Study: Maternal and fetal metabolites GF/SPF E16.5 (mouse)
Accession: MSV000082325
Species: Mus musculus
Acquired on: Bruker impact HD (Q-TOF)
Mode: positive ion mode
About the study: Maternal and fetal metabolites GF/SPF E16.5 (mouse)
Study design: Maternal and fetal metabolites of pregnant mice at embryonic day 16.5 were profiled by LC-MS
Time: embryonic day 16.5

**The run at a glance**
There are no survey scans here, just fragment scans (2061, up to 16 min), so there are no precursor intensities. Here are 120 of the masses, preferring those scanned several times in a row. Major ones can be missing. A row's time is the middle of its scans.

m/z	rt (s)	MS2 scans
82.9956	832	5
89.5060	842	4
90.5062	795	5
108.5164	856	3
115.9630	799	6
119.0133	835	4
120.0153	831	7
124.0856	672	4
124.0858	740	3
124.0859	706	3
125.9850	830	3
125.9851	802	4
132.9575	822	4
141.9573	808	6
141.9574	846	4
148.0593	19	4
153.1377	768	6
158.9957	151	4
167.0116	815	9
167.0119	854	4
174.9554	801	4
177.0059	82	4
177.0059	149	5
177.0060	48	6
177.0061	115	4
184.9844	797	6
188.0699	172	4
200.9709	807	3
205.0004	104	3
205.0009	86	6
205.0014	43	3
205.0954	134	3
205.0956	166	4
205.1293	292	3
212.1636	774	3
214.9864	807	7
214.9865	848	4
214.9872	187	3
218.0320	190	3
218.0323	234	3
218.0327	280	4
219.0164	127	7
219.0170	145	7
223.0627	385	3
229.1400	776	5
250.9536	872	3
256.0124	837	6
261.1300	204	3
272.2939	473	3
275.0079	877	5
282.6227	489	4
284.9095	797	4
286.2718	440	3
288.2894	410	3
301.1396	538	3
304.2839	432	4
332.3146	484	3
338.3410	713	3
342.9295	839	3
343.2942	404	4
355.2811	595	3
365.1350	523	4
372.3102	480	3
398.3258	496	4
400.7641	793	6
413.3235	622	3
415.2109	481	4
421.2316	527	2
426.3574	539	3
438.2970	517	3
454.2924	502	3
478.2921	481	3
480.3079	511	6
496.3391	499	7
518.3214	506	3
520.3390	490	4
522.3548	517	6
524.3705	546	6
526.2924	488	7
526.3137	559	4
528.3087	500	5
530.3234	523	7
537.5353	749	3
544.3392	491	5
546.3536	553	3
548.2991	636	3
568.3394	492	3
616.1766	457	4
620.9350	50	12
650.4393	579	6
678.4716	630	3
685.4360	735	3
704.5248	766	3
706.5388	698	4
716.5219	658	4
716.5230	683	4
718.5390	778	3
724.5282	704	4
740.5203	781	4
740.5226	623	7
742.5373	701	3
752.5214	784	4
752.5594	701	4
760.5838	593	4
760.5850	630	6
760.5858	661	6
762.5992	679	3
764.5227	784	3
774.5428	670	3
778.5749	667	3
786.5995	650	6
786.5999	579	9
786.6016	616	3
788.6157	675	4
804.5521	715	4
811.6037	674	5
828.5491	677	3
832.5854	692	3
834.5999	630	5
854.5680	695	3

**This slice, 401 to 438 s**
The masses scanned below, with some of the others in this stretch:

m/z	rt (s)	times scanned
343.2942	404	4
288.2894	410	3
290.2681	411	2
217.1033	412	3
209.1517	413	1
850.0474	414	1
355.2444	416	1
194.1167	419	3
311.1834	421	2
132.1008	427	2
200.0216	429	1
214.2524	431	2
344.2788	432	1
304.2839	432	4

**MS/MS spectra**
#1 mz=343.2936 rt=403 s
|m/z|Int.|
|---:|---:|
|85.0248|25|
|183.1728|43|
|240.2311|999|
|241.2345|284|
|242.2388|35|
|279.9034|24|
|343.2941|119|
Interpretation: Ion formula probably C19H39N2O3+. This scan alone may not settle the call.
Peaks:
183.1728 C12H23O+
240.2311 C15H30NO+
343.2941 precursor

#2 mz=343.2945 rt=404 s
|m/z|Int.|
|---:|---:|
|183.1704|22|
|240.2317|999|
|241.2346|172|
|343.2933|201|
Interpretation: Composition C19H39N2O3+; not identified further. Likely class: Carboxylic acids and derivatives.
Peaks:
240.2317 C15H30NO+

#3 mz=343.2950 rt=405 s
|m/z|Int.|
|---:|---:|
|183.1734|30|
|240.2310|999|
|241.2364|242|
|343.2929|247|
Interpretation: Ion formula probably C19H39N2O3+. This scan alone may not settle the call.
Peaks:
240.2310 C15H30NO+
343.2929 precursor

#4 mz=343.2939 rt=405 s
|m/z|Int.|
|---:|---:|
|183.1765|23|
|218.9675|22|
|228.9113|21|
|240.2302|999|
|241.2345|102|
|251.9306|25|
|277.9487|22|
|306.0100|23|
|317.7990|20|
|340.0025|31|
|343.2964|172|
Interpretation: Ion formula probably C19H39N2O3+.
Peaks:
240.2302 C15H30NO+
343.2964 precursor

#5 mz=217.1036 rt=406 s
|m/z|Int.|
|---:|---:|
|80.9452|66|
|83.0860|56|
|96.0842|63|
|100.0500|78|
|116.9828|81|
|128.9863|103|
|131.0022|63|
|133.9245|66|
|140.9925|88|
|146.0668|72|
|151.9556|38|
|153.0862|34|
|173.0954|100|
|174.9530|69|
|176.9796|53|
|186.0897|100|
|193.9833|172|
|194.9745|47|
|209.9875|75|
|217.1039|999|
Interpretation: Precursor loses CH2O2 + H2O to 153.0862.

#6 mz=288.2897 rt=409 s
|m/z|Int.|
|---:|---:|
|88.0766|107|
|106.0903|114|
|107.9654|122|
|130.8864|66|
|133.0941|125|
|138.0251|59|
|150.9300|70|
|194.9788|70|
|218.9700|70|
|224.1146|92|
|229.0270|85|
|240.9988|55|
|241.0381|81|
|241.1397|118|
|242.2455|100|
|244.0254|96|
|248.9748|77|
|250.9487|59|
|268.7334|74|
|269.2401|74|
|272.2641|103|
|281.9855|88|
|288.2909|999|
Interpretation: Composition C17H38NO2+; not identified further.

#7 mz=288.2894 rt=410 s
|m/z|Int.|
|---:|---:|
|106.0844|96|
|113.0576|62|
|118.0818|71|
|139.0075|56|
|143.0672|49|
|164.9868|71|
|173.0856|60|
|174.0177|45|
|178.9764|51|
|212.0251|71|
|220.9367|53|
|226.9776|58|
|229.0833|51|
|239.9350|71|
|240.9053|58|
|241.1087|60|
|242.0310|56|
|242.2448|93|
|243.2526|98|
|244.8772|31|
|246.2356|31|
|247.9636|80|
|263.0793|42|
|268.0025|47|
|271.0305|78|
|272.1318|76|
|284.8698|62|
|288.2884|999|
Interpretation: Composition C17H38NO2+; not identified further.

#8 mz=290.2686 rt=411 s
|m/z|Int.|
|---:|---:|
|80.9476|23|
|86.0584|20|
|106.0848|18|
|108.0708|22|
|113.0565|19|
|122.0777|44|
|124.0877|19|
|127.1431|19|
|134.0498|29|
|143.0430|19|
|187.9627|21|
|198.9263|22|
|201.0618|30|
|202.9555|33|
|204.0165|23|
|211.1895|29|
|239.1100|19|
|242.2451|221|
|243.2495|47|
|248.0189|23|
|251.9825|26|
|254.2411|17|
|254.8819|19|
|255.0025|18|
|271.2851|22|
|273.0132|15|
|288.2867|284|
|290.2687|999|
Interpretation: Ion formula probably C16H36NO3+.

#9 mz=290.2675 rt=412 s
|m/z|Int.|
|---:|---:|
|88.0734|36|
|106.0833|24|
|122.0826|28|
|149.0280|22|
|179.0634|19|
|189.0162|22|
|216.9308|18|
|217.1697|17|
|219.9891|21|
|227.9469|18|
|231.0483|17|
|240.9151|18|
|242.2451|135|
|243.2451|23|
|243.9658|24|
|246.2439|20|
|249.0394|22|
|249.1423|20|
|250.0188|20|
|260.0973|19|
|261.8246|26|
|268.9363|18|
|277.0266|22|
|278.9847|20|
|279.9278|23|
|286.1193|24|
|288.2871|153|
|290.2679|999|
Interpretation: Unassigned.

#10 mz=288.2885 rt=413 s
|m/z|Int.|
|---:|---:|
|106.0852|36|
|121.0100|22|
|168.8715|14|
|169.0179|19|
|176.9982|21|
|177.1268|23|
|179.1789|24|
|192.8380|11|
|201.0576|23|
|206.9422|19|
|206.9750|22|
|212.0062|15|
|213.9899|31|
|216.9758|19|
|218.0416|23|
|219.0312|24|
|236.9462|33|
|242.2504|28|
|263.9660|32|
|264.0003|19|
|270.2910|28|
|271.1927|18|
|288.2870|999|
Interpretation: Composition C17H38NO2+; not identified further. This scan alone may not settle the call.

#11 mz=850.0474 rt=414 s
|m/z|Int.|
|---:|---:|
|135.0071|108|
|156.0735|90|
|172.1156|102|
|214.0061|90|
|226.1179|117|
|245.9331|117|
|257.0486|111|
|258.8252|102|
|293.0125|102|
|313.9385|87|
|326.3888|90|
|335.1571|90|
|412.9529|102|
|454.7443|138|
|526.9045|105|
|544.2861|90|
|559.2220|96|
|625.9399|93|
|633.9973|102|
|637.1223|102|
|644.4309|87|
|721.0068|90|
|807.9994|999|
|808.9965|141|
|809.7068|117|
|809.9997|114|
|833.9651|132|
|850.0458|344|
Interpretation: Precursor loses C3H6 to 807.9994.

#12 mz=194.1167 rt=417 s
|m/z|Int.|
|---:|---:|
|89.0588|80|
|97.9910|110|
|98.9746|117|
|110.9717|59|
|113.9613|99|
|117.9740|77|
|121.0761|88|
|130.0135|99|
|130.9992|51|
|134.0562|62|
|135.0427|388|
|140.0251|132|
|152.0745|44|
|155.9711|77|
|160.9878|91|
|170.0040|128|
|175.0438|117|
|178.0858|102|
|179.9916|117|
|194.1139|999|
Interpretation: Precursor loses C3H9N to 135.0427.

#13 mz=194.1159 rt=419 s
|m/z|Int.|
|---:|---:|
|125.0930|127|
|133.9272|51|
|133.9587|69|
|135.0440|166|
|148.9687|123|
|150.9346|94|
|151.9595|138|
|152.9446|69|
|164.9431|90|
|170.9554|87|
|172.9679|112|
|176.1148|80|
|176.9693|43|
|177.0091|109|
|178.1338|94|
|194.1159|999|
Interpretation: Ion formula probably C11H16NO2+. This scan alone may not settle the call.

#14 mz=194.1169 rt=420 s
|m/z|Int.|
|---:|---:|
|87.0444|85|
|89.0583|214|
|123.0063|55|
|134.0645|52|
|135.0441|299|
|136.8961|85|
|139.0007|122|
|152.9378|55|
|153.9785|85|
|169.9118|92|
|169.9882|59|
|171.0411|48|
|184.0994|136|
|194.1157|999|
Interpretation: Ion formula probably C11H16NO2+.

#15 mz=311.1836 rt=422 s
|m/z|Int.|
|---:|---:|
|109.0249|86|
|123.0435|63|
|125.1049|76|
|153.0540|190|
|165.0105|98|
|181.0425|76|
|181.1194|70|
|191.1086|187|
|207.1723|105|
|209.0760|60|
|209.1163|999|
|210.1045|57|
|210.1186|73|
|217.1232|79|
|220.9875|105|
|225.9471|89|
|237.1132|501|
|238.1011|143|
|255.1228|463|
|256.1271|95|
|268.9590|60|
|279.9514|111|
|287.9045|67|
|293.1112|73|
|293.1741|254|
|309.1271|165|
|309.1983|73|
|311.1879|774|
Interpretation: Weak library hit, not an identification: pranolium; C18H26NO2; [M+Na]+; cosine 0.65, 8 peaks.

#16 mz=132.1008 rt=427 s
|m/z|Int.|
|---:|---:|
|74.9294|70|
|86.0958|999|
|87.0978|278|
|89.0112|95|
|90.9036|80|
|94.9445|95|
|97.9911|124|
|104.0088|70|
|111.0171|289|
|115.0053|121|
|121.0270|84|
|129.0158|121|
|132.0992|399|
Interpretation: Likely formula C6H13NO2 ([M+H]+, ion C6H14NO2+). Likely class: Carboxylic acids and derivatives. This scan alone may not settle the call.
Peaks:
86.0958 C5H12N+ (loss of CH2O2)
Chance of each structure for C6H13NO2 [M+H]+:
Leucine, CC(C)CC(N)C(=O)O, p=47%
Isoleucine, CCC(C)C(N)C(=O)O, p=5%
none of these, p=48%

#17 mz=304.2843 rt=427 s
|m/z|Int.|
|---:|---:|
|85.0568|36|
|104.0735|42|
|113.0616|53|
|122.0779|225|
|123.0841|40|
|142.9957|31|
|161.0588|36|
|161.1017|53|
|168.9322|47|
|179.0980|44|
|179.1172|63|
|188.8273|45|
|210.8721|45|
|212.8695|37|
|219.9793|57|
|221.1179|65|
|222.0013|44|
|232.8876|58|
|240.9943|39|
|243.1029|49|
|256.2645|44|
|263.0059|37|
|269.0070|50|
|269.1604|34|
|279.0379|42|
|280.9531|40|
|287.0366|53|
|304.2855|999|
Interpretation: Ion formula probably C17H38NO3+. This scan alone may not settle the call.

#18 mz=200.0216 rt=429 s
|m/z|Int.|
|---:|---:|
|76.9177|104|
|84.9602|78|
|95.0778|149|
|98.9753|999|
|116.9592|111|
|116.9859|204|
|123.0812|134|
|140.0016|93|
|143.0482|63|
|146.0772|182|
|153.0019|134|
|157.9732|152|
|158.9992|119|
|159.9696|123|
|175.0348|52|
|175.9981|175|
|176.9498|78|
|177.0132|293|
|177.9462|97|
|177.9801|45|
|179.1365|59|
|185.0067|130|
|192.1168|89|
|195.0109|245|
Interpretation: Precursor loses C3H6 to 157.9732.

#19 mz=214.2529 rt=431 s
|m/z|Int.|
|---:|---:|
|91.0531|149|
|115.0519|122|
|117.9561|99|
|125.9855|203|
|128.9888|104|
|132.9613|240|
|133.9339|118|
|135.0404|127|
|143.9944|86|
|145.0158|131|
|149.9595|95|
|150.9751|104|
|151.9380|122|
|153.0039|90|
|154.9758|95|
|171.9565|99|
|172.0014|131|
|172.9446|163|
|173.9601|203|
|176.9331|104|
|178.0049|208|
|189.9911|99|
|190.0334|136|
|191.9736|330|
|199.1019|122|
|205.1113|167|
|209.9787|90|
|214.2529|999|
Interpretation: Ion formula probably C14H32N+. Much of the strong signal is not assigned to this ion.

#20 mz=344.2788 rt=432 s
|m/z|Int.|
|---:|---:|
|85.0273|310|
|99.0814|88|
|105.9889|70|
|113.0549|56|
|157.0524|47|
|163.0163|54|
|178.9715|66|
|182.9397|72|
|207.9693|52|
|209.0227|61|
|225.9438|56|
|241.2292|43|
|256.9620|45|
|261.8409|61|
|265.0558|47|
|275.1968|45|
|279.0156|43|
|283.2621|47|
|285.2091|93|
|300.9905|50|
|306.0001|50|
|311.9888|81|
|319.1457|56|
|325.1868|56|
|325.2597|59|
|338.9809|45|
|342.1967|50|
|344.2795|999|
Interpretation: Ion formula probably C19H38NO4+.

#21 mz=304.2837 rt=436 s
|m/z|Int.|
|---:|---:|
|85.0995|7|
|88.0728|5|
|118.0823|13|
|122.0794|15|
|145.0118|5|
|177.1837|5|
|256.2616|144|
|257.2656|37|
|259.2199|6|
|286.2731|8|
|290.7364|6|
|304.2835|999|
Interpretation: Ion formula probably C17H38NO3+. This scan alone may not settle the call.
Peaks:
256.2616 C16H34NO+ (loss of CH4O2)
286.2731 C17H36NO2+ (loss of H2O)
304.2835 precursor

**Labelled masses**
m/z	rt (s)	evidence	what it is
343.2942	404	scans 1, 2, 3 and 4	tentatively C19H39N2O3+
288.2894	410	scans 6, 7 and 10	probably C17H38NO2+
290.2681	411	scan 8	tentatively C16H36NO3+
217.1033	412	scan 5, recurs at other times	no label (perhaps background, or a peak's tail)
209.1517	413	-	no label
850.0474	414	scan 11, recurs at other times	no label (perhaps background, or a peak's tail)
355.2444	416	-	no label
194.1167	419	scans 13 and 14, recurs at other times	tentatively C11H16NO2+ (perhaps background, or a peak's tail)
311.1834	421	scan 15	no label
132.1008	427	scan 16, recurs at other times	probably C6H13NO2 [M+H]+ (perhaps background, or a peak's tail)
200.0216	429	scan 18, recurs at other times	no label (perhaps background, or a peak's tail)
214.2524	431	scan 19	tentatively C14H32N+ (the spectrum may be mixed)
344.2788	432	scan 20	tentatively C19H38NO4+
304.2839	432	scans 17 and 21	tentatively C17H38NO3+